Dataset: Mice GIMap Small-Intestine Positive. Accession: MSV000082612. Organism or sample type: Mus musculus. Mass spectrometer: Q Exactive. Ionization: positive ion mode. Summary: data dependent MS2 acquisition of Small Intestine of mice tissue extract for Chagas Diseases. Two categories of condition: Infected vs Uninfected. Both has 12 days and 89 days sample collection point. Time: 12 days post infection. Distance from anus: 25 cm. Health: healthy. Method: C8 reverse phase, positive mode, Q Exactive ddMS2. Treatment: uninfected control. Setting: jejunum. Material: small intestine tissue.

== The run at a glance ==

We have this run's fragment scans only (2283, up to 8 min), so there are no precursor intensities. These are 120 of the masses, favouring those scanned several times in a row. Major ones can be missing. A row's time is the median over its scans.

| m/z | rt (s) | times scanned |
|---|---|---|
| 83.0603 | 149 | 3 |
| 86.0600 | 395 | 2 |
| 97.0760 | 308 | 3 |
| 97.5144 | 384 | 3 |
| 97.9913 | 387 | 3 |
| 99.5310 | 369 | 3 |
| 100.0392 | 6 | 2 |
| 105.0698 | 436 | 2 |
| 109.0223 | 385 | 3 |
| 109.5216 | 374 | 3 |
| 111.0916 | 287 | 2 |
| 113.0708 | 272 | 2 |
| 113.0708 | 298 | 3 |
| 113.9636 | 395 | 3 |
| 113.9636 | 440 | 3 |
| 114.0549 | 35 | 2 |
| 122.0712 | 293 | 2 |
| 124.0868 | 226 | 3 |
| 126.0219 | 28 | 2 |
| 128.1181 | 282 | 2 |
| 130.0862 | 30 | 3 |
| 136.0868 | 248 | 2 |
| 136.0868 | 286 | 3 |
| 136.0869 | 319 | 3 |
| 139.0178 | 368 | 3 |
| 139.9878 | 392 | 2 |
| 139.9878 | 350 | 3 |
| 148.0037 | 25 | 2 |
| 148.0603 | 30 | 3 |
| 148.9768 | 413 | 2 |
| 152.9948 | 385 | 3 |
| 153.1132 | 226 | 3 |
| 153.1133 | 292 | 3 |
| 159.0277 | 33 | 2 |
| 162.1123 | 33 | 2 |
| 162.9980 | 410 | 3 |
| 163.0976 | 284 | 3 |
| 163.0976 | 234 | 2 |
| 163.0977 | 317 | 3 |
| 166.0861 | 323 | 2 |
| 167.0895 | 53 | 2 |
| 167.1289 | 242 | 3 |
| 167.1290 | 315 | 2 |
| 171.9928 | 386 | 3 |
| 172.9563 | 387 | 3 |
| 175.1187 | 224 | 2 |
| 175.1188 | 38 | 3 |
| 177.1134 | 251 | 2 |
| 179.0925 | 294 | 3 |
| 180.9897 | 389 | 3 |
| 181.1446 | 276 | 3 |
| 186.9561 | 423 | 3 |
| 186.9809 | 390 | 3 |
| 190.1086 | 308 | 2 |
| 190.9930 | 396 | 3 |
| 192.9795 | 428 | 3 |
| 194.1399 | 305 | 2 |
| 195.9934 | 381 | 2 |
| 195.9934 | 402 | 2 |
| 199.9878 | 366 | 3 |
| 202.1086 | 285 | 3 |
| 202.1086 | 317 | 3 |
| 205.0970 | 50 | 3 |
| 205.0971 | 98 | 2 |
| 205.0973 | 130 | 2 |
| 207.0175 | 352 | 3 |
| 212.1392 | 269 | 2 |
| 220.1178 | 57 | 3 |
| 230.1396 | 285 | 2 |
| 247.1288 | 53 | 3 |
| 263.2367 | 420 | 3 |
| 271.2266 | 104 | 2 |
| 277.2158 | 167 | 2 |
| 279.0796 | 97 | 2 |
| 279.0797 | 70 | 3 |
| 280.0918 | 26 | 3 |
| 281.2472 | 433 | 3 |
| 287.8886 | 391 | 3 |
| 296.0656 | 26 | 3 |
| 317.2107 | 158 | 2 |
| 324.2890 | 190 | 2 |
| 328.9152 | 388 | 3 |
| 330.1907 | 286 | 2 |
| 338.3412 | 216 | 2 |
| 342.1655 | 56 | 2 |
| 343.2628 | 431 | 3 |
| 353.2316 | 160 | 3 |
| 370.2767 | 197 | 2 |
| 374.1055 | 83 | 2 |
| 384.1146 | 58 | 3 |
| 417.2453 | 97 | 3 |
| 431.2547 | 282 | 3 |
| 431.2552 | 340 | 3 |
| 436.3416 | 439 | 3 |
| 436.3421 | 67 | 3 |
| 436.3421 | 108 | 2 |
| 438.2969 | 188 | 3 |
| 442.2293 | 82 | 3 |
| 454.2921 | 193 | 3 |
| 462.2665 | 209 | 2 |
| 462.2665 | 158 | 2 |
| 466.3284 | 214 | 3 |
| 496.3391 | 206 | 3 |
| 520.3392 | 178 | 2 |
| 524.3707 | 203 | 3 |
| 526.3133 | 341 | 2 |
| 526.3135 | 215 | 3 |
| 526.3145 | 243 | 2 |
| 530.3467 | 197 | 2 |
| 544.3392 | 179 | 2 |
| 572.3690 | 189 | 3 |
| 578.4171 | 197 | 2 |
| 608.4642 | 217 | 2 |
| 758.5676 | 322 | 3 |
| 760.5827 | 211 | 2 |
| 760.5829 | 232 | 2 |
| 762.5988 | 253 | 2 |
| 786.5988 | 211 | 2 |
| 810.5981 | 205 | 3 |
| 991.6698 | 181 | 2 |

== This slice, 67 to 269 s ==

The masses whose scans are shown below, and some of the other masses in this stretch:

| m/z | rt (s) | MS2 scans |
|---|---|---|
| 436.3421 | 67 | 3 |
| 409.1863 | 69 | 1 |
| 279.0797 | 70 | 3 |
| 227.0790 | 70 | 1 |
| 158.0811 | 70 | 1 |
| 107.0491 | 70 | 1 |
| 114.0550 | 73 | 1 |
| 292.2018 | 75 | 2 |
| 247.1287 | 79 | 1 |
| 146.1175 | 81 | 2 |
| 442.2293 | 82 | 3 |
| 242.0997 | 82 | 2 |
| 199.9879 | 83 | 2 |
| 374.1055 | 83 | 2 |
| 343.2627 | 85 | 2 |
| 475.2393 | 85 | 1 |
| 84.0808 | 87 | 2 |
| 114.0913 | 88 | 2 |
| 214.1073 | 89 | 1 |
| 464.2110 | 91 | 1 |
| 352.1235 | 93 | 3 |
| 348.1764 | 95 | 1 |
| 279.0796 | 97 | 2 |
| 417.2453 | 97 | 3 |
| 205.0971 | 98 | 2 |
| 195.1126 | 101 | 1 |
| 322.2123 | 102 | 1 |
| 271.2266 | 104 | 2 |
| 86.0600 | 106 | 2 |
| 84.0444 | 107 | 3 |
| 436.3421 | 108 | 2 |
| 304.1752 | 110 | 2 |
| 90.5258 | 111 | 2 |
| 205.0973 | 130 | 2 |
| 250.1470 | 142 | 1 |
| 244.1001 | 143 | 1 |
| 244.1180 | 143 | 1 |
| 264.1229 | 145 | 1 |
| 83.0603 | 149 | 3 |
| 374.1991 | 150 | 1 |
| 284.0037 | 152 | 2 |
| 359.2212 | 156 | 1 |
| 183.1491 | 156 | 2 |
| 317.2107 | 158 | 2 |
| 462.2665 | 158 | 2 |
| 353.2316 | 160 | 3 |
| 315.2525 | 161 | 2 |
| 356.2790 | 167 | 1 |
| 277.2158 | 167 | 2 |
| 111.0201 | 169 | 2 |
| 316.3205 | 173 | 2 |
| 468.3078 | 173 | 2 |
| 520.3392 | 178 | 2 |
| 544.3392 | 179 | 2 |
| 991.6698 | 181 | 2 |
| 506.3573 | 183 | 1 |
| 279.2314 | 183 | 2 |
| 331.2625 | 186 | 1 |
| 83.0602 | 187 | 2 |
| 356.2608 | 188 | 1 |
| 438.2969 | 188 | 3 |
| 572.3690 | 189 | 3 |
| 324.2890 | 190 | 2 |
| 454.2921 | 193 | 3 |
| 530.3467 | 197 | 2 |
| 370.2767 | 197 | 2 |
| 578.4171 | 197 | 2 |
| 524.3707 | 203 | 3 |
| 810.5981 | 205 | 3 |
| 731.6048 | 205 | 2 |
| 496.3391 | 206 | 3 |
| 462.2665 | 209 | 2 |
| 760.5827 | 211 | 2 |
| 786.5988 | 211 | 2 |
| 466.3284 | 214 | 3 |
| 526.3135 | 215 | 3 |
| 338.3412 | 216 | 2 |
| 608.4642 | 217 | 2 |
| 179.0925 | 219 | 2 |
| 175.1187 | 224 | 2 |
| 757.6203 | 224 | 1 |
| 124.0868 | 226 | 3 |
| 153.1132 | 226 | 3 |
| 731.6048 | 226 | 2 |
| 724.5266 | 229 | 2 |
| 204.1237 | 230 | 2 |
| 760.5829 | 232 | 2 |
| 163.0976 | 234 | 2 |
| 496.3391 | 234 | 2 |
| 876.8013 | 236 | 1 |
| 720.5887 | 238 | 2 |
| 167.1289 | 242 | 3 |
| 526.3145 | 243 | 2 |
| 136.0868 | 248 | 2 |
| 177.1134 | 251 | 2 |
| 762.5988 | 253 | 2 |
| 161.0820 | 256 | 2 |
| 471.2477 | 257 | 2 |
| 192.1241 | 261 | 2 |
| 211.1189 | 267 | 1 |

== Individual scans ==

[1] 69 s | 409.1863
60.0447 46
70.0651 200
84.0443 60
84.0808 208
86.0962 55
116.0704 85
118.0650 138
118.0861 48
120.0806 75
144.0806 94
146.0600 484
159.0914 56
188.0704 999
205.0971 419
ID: Ion formula C22H25N4O4+; adduct and structure open.
Peak formulas, by exact mass: 205.0971 C11H13N2O2+; 188.0704 C11H10NO2+; 159.0914 C10H11N2+; 146.0600 C9H8NO+; 144.0806 C10H10N+; 120.0806 C8H10N+; 118.0861 C5H12NO2+; 118.0650 C8H8N+; 116.0704 C5H10NO2+; 86.0962 C5H12N+; 84.0808 C5H10N+; 84.0443 C4H6NO+; 70.0651 C4H8N+; 60.0447 C2H6NO+

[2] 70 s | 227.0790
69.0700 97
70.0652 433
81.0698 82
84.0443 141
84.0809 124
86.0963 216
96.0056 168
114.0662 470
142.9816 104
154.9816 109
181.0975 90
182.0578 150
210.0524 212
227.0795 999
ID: Best ion formula, uncertain: C11H12N2NaO2+. The call may need more than this one scan.
Chance of each structure for C11H12N2O2 [M+Na]+: Tryptophan, NC(Cc1c[nH]c2ccccc12)C(=O)O, p=0.22; something else, p=0.78
Peak formulas, by exact mass: 227.0795 C11H12N2NaO2+ precursor; 210.0524 C11H9NNaO2+; 182.0578 C10H9NNaO+; 96.0056 C2H3NNaO2+; 84.0809 C5H10N+; 84.0443 C4H6NO+; 81.0698 C6H9+; 70.0652 C4H8N+; 69.0700 C5H9+

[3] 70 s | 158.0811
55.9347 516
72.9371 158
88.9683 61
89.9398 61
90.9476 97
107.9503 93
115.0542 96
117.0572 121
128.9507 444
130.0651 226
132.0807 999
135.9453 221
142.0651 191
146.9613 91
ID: Best ion formula, uncertain: C7H12NO3+. Much of the strong signal is not assigned to this ion.

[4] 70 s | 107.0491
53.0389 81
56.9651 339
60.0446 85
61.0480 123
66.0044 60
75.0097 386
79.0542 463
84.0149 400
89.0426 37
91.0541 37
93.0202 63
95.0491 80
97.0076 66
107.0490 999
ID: Ion formula C7H7O+; adduct and structure open.

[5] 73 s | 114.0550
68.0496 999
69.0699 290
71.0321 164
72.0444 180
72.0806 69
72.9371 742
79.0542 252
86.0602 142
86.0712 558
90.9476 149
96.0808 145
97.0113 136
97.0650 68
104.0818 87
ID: C5H8NO2+; most likely C5H7NO2 as [M+H]+. No structure assigned.

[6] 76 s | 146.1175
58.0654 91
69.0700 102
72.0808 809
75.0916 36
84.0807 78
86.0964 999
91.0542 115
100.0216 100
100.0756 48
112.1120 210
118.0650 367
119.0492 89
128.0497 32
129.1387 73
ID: Ion formula C7H16NO2+; adduct and structure open.
Peak formulas, by exact mass: 100.0756 C5H10NO+; 86.0964 C5H12N+; 84.0807 C5H10N+; 72.0808 C4H10N+; 69.0700 C5H9+; 58.0654 C3H8N+

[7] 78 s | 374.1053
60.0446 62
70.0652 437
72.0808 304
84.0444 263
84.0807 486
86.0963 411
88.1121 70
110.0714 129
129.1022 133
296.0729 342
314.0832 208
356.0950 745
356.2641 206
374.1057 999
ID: C13H21NNaO10+; most likely C13H21NO10 as [M+Na]+. No structure assigned.
Chance of each structure for C13H21NO10 [M+Na]+: N-Acetyl-9-O-acetylneuraminic acid, CC(=O)NC1C(O)CC(O)(C(=O)O)OC1C(O)C(O)COC(C)=O, p=0.16; CC(=O)NC1C(OC(C)=O)CC(O)(C(=O)O)OC1C(O)C(O)CO, p=0.14; 7-O-Acetyl-N-acetylneuraminic acid, CC(=O)NC1C(O)CC(O)(C(=O)O)OC1C(OC(C)=O)C(O)CO, p=0.07; CC(=O)NC1C(O)CC(O)(C(=O)O)OC1C(O)C(CO)OC(C)=O, p=0.04; something else, p=0.59
Peak formulas, by exact mass: 374.1057 C13H21NNaO10+ precursor; 356.0950 C13H19NNaO9+; 296.0729 C11H15NNaO7+; 88.1121 C5H14N+; 86.0963 C5H12N+; 84.0807 C5H10N+; 84.0444 C4H6NO+; 72.0808 C4H10N+; 70.0652 C4H8N+; 60.0446 C2H6NO+

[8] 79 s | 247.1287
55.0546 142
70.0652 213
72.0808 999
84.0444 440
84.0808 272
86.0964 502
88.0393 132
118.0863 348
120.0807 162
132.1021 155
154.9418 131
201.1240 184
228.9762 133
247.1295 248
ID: C10H19N2O5+; most likely C10H18N2O5 as [M+H]+. No structure assigned.
Chance of each structure for C10H18N2O5 [M+H]+: gamma-glutamylvaline, CC(C)C(NC(=O)CCC(N)C(=O)O)C(=O)O, p=0.25; H-glu-val-oh, CC(C)C(NC(=O)C(N)CCC(=O)O)C(=O)O, p=0.07; Asp-Ile, CCC(C)C(NC(=O)C(N)CC(=O)O)C(=O)O, p=0.05; 2-amino-5-[[(1S)-1-carboxybutyl]amino]-5-oxopentanoic acid, CCCC(NC(=O)CCC(N)C(=O)O)C(=O)O, p=0.04; something else, p=0.59
Peak formulas, by exact mass: 247.1295 C10H19N2O5+ precursor; 201.1240 C9H17N2O3+; 132.1021 C6H14NO2+; 120.0807 C8H10N+; 118.0863 C5H12NO2+; 88.0393 C3H6NO2+; 86.0964 C5H12N+; 84.0808 C5H10N+; 84.0444 C4H6NO+; 72.0808 C4H10N+; 70.0652 C4H8N+; 55.0546 C4H7+

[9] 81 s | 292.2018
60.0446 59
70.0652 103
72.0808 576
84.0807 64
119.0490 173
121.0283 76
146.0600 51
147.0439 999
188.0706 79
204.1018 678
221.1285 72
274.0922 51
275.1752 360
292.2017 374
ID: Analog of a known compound (NCCCCNCCCNC(=O)C=Cc1ccccc1); mass difference +15.9949, +O. So [M+H]+ of C16H25N3O2. The formula is firmer than the structure.
Peak formulas, by exact mass: 292.2017 C16H26N3O2+ precursor; 275.1752 C16H23N2O2+; 221.1285 C12H17N2O2+; 204.1018 C12H14NO2+; 147.0439 C9H7O2+; 119.0490 C8H7O+; 72.0808 C4H10N+

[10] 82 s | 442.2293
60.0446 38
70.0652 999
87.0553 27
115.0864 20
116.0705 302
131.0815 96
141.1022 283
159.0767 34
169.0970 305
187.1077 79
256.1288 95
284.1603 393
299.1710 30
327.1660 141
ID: C19H32N5O7+; most likely C19H31N5O7 as [M+H]+. No structure assigned. Likely class: Polypeptides.
Chance of each structure for C19H31N5O7 [M+H]+: CC(NC(=O)C1CCCN1C(=O)C(C)NC(=O)C(N)CO)C(=O)N1CCCC1C(=O)O (in silico), p=0.18; something else, p=0.82
Peak formulas, by exact mass: 327.1660 C14H23N4O5+; 284.1603 C13H22N3O4+; 256.1288 C11H18N3O4+; 187.1077 C8H15N2O3+; 169.0970 C8H13N2O2+; 141.1022 C7H13N2O+; 131.0815 C5H11N2O2+; 116.0705 C5H10NO2+; 70.0652 C4H8N+

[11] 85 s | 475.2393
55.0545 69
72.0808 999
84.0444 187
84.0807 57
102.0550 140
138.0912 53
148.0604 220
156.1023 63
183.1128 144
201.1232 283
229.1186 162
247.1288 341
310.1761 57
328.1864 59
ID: C20H35N4O9+; most likely C20H34N4O9 as [M+H]+. No structure assigned.
Chance of each structure for C20H34N4O9 [M+H]+: CC(C)C(NC(=O)C(N)CCC(=O)O)C(=O)NC(C(=O)NC(CCC(=O)O)C(=O)O)C(C)C (in silico), p=0.20; something else, p=0.80
Peak formulas, by exact mass: 328.1864 C15H26N3O5+; 310.1761 C15H24N3O4+; 247.1288 C10H19N2O5+; 229.1186 C10H17N2O4+; 201.1232 C9H17N2O3+; 183.1128 C9H15N2O2+; 156.1023 C8H14NO2+; 148.0604 C5H10NO4+; 138.0912 C8H12NO+; 102.0550 C4H8NO2+; 84.0807 C5H10N+; 84.0444 C4H6NO+; 72.0808 C4H10N+; 55.0545 C4H7+

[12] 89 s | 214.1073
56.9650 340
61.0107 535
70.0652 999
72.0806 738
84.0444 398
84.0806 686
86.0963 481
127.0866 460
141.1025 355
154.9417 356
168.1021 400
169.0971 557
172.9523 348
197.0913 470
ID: Ion formula C10H16NO4+; adduct and structure open. Another ion of the same compound would help confirm this.
Peak formulas, by exact mass: 168.1021 C9H14NO2+; 86.0963 C5H12N+; 84.0806 C5H10N+; 84.0444 C4H6NO+; 72.0806 C4H10N+; 70.0652 C4H8N+

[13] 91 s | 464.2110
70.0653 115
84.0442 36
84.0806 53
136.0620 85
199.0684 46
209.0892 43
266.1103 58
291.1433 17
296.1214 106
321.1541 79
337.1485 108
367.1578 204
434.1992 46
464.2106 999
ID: C19H31N5NaO7+; most likely C19H31N5O7 as [M+Na]+. No structure assigned.
Chance of each structure for C19H31N5O7 [M+Na]+: CC(NC(=O)C1CCCN1C(=O)C(C)NC(=O)C(N)CO)C(=O)N1CCCC1C(=O)O (in silico), p=0.21; something else, p=0.79
Peak formulas, by exact mass: 464.2106 C19H31N5NaO7+ precursor; 434.1992 C18H29N5NaO6+; 367.1578 C14H24N4NaO6+; 337.1485 C13H22N4NaO5+; 321.1541 C13H22N4NaO4+; 296.1214 C11H19N3NaO5+; 209.0892 C8H14N2NaO3+; 199.0684 C6H12N2NaO4+; 136.0620 C5H6N5+; 84.0806 C5H10N+; 84.0442 C4H6NO+; 70.0653 C4H8N+

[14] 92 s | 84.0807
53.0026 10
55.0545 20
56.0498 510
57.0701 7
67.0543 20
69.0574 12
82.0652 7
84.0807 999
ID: Ion formula C5H10N+; adduct and structure open. Possibly formed in the source.
Peak formulas, by exact mass: 84.0807 C5H10N+ precursor; 56.0498 C3H6N+

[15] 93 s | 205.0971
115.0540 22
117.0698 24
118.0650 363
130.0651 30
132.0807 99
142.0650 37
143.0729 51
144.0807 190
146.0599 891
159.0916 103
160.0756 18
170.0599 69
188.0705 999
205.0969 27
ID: C11H12N2O2, seen as [M+H]+. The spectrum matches Tryptophan, NC(Cc1c[nH]c2ccccc12)C(=O)O (MSI level 2).
Peak formulas, by exact mass: 205.0969 C11H13N2O2+ precursor; 188.0705 C11H10NO2+; 170.0599 C11H8NO+; 160.0756 C10H10NO+; 159.0916 C10H11N2+ tryptophan immonium; 146.0599 C9H8NO+; 144.0807 C10H10N+; 142.0650 C10H8N+; 132.0807 C9H10N+ from *Cc1c[nH]c2ccccc12; 130.0651 C9H8N+ indolylmethyl (quinolinium); 118.0650 C8H8N+ from *c1c[nH]c2ccccc12; 117.0698 C9H9+; 115.0540 C9H7+

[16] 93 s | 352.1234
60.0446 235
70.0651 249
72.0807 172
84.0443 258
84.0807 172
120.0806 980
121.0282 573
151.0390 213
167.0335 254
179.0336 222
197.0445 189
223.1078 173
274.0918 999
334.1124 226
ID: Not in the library, but it fragments like Aceneuramic acid (CC(=O)NC(C(O)CC(=O)C(=O)O)C(O)C(O)C(O)CO) offset by +42.0106 = +C2H2O. That gives C13H21NO10 ([M+H]+). The formula is firmer than the structure.
Peak formulas, by exact mass: 334.1124 C13H20NO9+; 274.0918 C11H16NO7+; 179.0336 C9H7O4+; 167.0335 C8H7O4+; 151.0390 C8H7O3+; 121.0282 C7H5O2+; 84.0443 C4H6NO+; 60.0446 C2H6NO+

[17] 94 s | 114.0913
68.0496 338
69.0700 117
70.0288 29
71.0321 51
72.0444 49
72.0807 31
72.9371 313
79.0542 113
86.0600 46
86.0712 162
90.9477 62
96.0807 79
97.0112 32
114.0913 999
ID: Ion formula C6H12NO+; adduct and structure open. Possibly formed in the source.
Peak formulas, by exact mass: 114.0913 C6H12NO+ precursor; 96.0807 C6H10N+; 86.0600 C4H8NO+; 79.0542 C6H7+; 72.0807 C4H10N+; 72.0444 C3H6NO+; 70.0288 C3H4NO+; 69.0700 C5H9+; 68.0496 C4H6N+

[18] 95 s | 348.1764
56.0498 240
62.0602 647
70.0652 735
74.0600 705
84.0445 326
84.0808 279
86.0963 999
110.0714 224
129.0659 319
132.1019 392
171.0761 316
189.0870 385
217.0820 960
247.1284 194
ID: C14H26N3O7+; most likely C14H25N3O7 as [M+H]+. No structure assigned.
Peak formulas, by exact mass: 247.1284 C10H19N2O5+; 217.0820 C8H13N2O5+; 189.0870 C7H13N2O4+; 171.0761 C7H11N2O3+; 132.1019 C6H14NO2+; 129.0659 C5H9N2O2+; 110.0714 C5H8N3+; 86.0963 C5H12N+; 84.0808 C5H10N+; 84.0445 C4H6NO+; 74.0600 C3H8NO+; 70.0652 C4H8N+; 62.0602 C2H8NO+; 56.0498 C3H6N+

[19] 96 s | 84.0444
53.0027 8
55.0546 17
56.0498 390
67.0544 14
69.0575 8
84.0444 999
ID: Ion formula C4H6NO+; adduct and structure open. Possibly formed in the source.
Peak formulas, by exact mass: 84.0444 C4H6NO+ precursor; 56.0498 C3H6N+

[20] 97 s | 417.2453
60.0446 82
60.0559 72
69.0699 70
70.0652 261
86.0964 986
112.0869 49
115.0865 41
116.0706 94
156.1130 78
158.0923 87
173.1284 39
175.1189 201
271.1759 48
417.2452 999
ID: C17H33N6O6+; most likely C17H32N6O6 as [M+H]+. No structure assigned. Likely class: Polypeptides.
Peak formulas, by exact mass: 417.2452 C17H33N6O6+ precursor; 271.1759 C12H23N4O3+; 175.1189 C6H15N4O2+; 158.0923 C6H12N3O2+; 156.1130 C7H14N3O+; 116.0706 C5H10NO2+; 115.0865 C5H11N2O+; 112.0869 C5H10N3+; 86.0964 C5H12N+; 70.0652 C4H8N+; 69.0699 C5H9+; 60.0446 C2H6NO+

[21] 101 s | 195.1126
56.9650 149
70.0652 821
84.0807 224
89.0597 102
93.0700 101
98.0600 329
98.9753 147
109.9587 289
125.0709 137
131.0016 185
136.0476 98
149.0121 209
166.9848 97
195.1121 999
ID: Ion formula C10H15N2O2+; adduct and structure open.
Chance of each structure for C10H14N2O2 [M+H]+: O=C1C2CCCN2C(=O)C2CCCN12, p=0.38; 2-[2-(pyrrolidin-2-ylmethyl)-1,3-oxazol-4-yl]acetaldehyde, O=CCc1coc(CC2CCCN2)n1, p=0.06; 2-methyl-1-[(2S)-pyrrolidine-2-carbonyl]-2H-pyrrol-5-one, CC1C=CC(=O)N1C(=O)C1CCCN1, p=0.03; something else, p=0.53
Peak formulas, by exact mass: 195.1121 C10H15N2O2+ precursor; 125.0709 C6H9N2O+; 98.0600 C5H8NO+; 93.0700 C7H9+; 84.0807 C5H10N+; 70.0652 C4H8N+

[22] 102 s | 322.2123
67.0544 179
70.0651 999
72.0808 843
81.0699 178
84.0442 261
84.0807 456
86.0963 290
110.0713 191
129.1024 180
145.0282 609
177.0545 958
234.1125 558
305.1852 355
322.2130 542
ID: C17H28N3O3+; most likely C17H27N3O3 as [M+H]+. No structure assigned.
Chance of each structure for C17H27N3O3 [M+H]+: COc1cc(C=CC(=O)NCCCCNCCCN)ccc1O, p=0.24; COc1cc(C=CC(=O)NCCCNCCCCN)ccc1O (in silico), p=0.05; something else, p=0.71
Peak formulas, by exact mass: 322.2130 C17H28N3O3+ precursor; 305.1852 C17H25N2O3+; 234.1125 C13H16NO3+; 177.0545 C10H9O3+; 145.0282 C9H5O2+; 129.1024 C6H13N2O+; 110.0713 C5H8N3+; 86.0963 C5H12N+; 84.0807 C5H10N+; 84.0442 C4H6NO+; 81.0699 C6H9+; 72.0808 C4H10N+; 70.0651 C4H8N+; 67.0544 C5H7+

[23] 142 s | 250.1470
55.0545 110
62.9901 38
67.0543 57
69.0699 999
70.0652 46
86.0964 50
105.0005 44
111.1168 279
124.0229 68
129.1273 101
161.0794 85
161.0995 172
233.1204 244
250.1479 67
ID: Ion formula C11H24NO3S+; adduct and structure open.
Peak formulas, by exact mass: 250.1479 C11H24NO3S+ precursor; 233.1204 C11H21O3S+; 161.0995 C8H17OS+; 129.1273 C8H17O+; 111.1168 C8H15+; 105.0005 C3H5O2S+; 86.0964 C5H12N+; 70.0652 C4H8N+; 69.0699 C5H9+; 67.0543 C5H7+; 55.0545 C4H7+

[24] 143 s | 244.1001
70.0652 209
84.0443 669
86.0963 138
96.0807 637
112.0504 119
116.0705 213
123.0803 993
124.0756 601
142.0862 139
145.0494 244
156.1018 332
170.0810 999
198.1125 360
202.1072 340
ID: Formula candidates: C11H18NO3S+, score 0.62. The first would be C11H17NO3S as [M+H]+. Under C11H18NO3S+: fragments: 198.1125 C10H16NO3+, 170.0810 C8H12NO3+, 156.1018 C8H14NO2+, 142.0862 C7H12NO2+, 124.0756 C7H10NO+, 123.0803 C8H11O+, 116.0705 C5H10NO2+, 96.0807 C6H10N+, 86.0963 C5H12N+, 84.0443 C4H6NO+, 70.0652 C4H8N+. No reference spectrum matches.

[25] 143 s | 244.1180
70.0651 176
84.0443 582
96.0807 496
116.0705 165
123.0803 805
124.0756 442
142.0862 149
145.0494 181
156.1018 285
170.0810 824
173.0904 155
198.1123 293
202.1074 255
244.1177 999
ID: Best ion formula, uncertain: C11H18NO5+.
Chance of each structure for C11H17NO5 [M+H]+: CC(C)C(NC(=O)CC=CCC(=O)O)C(=O)O (in silico), p=0.10; 2-(3-methylbut-2-enoylamino)hexanedioic acid, CC(C)=CC(=O)NC(CCCC(=O)O)C(=O)O, p=0.03; something else, p=0.87
Peak formulas, by exact mass: 244.1177 C11H18NO5+ precursor; 202.1074 C9H16NO4+; 198.1123 C10H16NO3+; 170.0810 C8H12NO3+; 156.1018 C8H14NO2+; 145.0494 C6H9O4+; 142.0862 C7H12NO2+; 124.0756 C7H10NO+; 123.0803 C8H11O+; 116.0705 C5H10NO2+; 96.0807 C6H10N+; 84.0443 C4H6NO+; 70.0651 C4H8N+

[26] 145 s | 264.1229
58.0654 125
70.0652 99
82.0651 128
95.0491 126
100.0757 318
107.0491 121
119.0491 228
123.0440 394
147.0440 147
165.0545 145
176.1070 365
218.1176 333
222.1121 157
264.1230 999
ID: Ion formula C14H18NO4+; adduct and structure open.
Peak formulas, by exact mass: 264.1230 C14H18NO4+ precursor; 222.1121 C12H16NO3+; 218.1176 C13H16NO2+; 176.1070 C11H14NO+; 165.0545 C9H9O3+; 147.0440 C9H7O2+; 123.0440 C7H7O2+; 119.0491 C8H7O+; 107.0491 C7H7O+; 100.0757 C5H10NO+; 95.0491 C6H7O+; 82.0651 C5H8N+; 70.0652 C4H8N+; 58.0654 C3H8N+

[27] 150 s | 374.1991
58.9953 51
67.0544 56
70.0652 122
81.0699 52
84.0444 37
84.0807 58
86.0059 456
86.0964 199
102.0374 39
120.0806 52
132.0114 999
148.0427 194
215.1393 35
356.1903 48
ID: Best ion formula, uncertain: C18H32NO5S+.
Peak formulas, by exact mass: 148.0427 C5H10NO2S+; 132.0114 C4H6NO2S+; 120.0806 C8H10N+; 86.0964 C5H12N+; 86.0059 C3H4NS+; 84.0807 C5H10N+; 81.0699 C6H9+; 70.0652 C4H8N+; 67.0544 C5H7+; 58.9953 C2H3S+

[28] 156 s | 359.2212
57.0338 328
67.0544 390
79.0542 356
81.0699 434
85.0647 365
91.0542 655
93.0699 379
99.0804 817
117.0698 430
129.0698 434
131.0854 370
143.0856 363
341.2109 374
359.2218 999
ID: Ion formula C22H31O4+; adduct and structure open.
Peak formulas, by exact mass: 359.2218 C22H31O4+ precursor; 341.2109 C22H29O3+; 143.0856 C11H11+; 131.0854 C10H11+; 129.0698 C10H9+; 117.0698 C9H9+; 99.0804 C6H11O+; 93.0699 C7H9+; 91.0542 C7H7+; 85.0647 C5H9O+; 81.0699 C6H9+; 79.0542 C6H7+; 67.0544 C5H7+; 57.0338 C3H5O+

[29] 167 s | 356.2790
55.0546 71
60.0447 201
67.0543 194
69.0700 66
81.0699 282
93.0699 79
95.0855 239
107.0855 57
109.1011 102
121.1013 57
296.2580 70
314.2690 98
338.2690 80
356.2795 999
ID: Ion formula C20H38NO4+; adduct and structure open.
Peak formulas, by exact mass: 356.2795 C20H38NO4+ precursor; 338.2690 C20H36NO3+; 314.2690 C18H36NO3+; 296.2580 C18H34NO2+; 121.1013 C9H13+; 109.1011 C8H13+; 107.0855 C8H11+; 95.0855 C7H11+; 93.0699 C7H9+; 81.0699 C6H9+; 69.0700 C5H9+; 67.0543 C5H7+; 60.0447 C2H6NO+; 55.0546 C4H7+

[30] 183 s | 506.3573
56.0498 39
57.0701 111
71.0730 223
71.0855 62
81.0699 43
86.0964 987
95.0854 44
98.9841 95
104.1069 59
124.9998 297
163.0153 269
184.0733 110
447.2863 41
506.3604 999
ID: Ion formula C26H53NO6P+; adduct and structure open. Likely class: Glycerophospholipids.
Peak formulas, by exact mass: 506.3604 C26H53NO6P+ precursor; 447.2863 C23H44O6P+; 184.0733 C5H15NO4P+; 163.0153 C5H8O4P+; 124.9998 C2H6O4P+; 104.1069 C5H14NO+; 98.9841 H4O4P+; 95.0854 C7H11+; 86.0964 C5H12N+; 81.0699 C6H9+; 71.0855 C5H11+; 57.0701 C4H9+; 56.0498 C3H6N+

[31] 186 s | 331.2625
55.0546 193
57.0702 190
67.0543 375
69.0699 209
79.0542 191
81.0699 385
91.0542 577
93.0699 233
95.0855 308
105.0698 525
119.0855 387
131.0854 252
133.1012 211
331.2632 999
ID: The ion is best explained as C22H35O2+.
Peak formulas, by exact mass: 331.2632 C22H35O2+ precursor; 133.1012 C10H13+; 131.0854 C10H11+; 119.0855 C9H11+; 105.0698 C8H9+; 95.0855 C7H11+; 93.0699 C7H9+; 91.0542 C7H7+; 81.0699 C6H9+; 79.0542 C6H7+; 69.0699 C5H9+; 67.0543 C5H7+; 57.0702 C4H9+; 55.0546 C4H7+

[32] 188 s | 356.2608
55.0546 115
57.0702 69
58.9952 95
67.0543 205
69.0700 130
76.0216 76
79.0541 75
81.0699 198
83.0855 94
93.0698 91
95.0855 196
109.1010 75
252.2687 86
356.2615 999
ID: Best ion formula, uncertain: C20H38NO2S+.
Chance of each structure for C20H37NO2S [M+H]+: CCCCCCCCC=CCCCCCCC1NC(C(=O)O)CS1 (in silico), p=0.20; something else, p=0.80
Peak formulas, by exact mass: 356.2615 C20H38NO2S+ precursor; 252.2687 C17H34N+; 109.1010 C8H13+; 95.0855 C7H11+; 93.0698 C7H9+; 83.0855 C6H11+; 81.0699 C6H9+; 79.0541 C6H7+; 76.0216 C2H6NS+; 69.0700 C5H9+; 67.0543 C5H7+; 58.9952 C2H3S+; 57.0702 C4H9+; 55.0546 C4H7+

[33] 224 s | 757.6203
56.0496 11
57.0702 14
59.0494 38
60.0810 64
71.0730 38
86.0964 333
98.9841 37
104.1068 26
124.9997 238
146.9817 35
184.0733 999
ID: Lipid SM 38:2;O2 (C43H85N2O6P, [M+H]+); chains and positions are not fixed.
Peak formulas, by exact mass: 184.0733 C5H15NO4P+; 124.9997 C2H6O4P+; 86.0964 C5H12N+; 60.0810 C3H10N+

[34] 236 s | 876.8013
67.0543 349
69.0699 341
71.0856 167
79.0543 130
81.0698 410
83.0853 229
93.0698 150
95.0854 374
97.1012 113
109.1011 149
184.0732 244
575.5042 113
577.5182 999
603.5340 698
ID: Lipid: TG 52:2 (C55H102O6, [M+NH4]+).
Peak formulas, by exact mass: 603.5340 C39H71O4+; 577.5182 C37H69O4+; 575.5042 C37H67O4+; 109.1011 C8H13+; 97.1012 C7H13+; 95.0854 C7H11+; 93.0698 C7H9+; 83.0853 C6H11+; 81.0698 C6H9+; 79.0543 C6H7+; 71.0856 C5H11+; 69.0699 C5H9+; 67.0543 C5H7+

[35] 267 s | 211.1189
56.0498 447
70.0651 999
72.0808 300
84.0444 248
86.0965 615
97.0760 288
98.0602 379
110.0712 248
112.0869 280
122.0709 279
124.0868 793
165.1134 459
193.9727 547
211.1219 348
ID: Best ion formula, uncertain: C9H15N4O2+.
Peak formulas, by exact mass: 165.1134 C8H13N4+; 124.0868 C6H10N3+; 122.0709 C6H8N3+; 112.0869 C5H10N3+; 110.0712 C5H8N3+; 98.0602 C5H8NO+; 97.0760 C5H9N2+; 86.0965 C5H12N+; 84.0444 C4H6NO+; 72.0808 C4H10N+; 70.0651 C4H8N+; 56.0498 C3H6N+

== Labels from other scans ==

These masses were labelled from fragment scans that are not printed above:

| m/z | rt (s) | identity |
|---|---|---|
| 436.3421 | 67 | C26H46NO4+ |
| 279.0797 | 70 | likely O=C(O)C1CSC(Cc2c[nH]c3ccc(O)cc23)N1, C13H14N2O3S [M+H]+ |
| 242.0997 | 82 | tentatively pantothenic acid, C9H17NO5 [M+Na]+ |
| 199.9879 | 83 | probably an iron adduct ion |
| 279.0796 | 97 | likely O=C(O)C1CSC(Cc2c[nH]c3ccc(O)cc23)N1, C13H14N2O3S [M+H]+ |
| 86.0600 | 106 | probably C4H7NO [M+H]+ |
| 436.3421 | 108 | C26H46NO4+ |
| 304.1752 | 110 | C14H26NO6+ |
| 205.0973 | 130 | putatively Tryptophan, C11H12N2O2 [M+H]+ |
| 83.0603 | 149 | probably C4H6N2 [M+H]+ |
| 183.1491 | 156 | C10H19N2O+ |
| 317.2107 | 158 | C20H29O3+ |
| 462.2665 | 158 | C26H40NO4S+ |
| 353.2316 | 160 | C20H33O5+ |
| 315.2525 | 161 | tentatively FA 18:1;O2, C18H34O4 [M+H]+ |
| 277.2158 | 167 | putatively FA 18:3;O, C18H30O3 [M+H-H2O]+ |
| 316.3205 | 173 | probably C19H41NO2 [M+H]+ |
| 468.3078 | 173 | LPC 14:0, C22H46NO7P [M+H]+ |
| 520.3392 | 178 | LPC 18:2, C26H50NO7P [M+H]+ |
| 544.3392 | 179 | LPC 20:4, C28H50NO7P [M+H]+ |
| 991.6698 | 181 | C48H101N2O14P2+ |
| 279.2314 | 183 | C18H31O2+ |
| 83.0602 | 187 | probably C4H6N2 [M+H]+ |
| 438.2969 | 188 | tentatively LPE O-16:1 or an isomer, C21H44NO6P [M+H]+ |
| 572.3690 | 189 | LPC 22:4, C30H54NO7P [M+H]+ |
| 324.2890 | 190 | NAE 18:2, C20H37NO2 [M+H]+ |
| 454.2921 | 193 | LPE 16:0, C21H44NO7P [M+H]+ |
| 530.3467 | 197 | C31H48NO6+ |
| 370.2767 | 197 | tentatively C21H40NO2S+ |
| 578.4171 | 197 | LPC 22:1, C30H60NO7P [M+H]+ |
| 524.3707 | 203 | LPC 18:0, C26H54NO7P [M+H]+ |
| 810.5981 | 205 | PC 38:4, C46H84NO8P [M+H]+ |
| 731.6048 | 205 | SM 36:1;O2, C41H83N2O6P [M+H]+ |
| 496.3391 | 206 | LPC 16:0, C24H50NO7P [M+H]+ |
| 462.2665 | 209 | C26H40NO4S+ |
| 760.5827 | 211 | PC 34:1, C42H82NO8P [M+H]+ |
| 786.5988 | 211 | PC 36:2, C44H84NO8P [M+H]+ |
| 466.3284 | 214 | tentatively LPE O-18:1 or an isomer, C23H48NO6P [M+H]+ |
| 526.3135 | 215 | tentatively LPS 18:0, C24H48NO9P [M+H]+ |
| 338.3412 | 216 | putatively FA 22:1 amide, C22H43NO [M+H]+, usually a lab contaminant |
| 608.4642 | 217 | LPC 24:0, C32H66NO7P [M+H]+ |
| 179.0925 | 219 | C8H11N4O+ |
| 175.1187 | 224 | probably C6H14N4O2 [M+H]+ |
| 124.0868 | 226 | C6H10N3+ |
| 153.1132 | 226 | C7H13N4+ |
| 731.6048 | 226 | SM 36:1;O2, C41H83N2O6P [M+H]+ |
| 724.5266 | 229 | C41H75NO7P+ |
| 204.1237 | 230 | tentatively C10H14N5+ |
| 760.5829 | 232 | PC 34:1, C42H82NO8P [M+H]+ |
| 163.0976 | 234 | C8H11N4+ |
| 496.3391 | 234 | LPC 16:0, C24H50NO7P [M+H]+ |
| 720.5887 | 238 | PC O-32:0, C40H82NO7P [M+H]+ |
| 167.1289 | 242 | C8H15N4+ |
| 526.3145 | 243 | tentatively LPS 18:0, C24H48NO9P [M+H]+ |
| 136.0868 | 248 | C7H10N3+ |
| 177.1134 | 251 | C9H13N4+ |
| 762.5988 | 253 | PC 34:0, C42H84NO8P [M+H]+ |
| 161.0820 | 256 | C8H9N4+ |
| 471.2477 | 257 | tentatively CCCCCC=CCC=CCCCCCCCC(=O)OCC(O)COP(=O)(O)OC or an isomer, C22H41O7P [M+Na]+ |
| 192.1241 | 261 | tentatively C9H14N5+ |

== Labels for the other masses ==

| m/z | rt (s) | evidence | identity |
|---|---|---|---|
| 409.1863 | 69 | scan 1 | C22H25N4O4+ |
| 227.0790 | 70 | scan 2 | tentatively C11H12N2NaO2+ |
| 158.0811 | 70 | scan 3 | tentatively C7H12NO3+ (the spectrum may be mixed) |
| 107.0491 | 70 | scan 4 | probably C7H7O+ |
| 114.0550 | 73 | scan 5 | probably C5H7NO2 [M+H]+ |
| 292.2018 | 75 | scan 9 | probably C16H25N3O2 [M+H]+ |
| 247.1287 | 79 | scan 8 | probably C10H18N2O5 [M+H]+ |
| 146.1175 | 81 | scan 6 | C7H16NO2+ |
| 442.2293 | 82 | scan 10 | probably C19H31N5O7 [M+H]+ |
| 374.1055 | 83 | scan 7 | probably C13H21NO10 [M+Na]+ |
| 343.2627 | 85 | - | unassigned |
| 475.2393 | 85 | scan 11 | probably C20H34N4O9 [M+H]+ |
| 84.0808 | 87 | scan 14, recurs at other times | C5H10N+ (perhaps background, or a peak's tail) |
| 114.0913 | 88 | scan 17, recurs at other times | C6H12NO+ (perhaps background, or a peak's tail) |
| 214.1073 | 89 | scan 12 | probably C10H16NO4+ |
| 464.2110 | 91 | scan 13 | probably C19H31N5O7 [M+Na]+ |
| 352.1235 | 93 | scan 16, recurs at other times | probably C13H21NO10 [M+H]+ (perhaps background, or a peak's tail) |
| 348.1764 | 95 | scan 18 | probably C14H25N3O7 [M+H]+ |
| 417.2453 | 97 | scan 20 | probably C17H32N6O6 [M+H]+ |
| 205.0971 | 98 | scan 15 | putatively Tryptophan, C11H12N2O2 [M+H]+ |
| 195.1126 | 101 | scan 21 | C10H15N2O2+ |
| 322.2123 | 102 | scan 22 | probably C17H27N3O3 [M+H]+ |
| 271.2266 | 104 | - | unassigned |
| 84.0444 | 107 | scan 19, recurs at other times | C4H6NO+ (perhaps background, or a peak's tail) |
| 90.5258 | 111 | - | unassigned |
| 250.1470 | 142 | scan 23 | C11H24NO3S+ |
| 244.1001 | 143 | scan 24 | unassigned |
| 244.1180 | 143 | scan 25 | tentatively C11H18NO5+ |
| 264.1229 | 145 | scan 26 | C14H18NO4+ |
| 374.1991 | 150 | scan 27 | tentatively C18H32NO5S+ |
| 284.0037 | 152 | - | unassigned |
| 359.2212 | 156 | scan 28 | C22H31O4+ |
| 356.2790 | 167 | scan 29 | C20H38NO4+ |
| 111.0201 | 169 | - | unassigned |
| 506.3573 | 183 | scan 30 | C26H53NO6P+ |
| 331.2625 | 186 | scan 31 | C22H35O2+ |
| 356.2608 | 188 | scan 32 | tentatively C20H38NO2S+ |
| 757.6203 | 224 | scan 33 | SM 38:2;O2, C43H85N2O6P [M+H]+ |
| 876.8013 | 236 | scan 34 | TG 52:2, C55H102O6 [M+NH4]+ |
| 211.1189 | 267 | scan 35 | tentatively C9H15N4O2+ |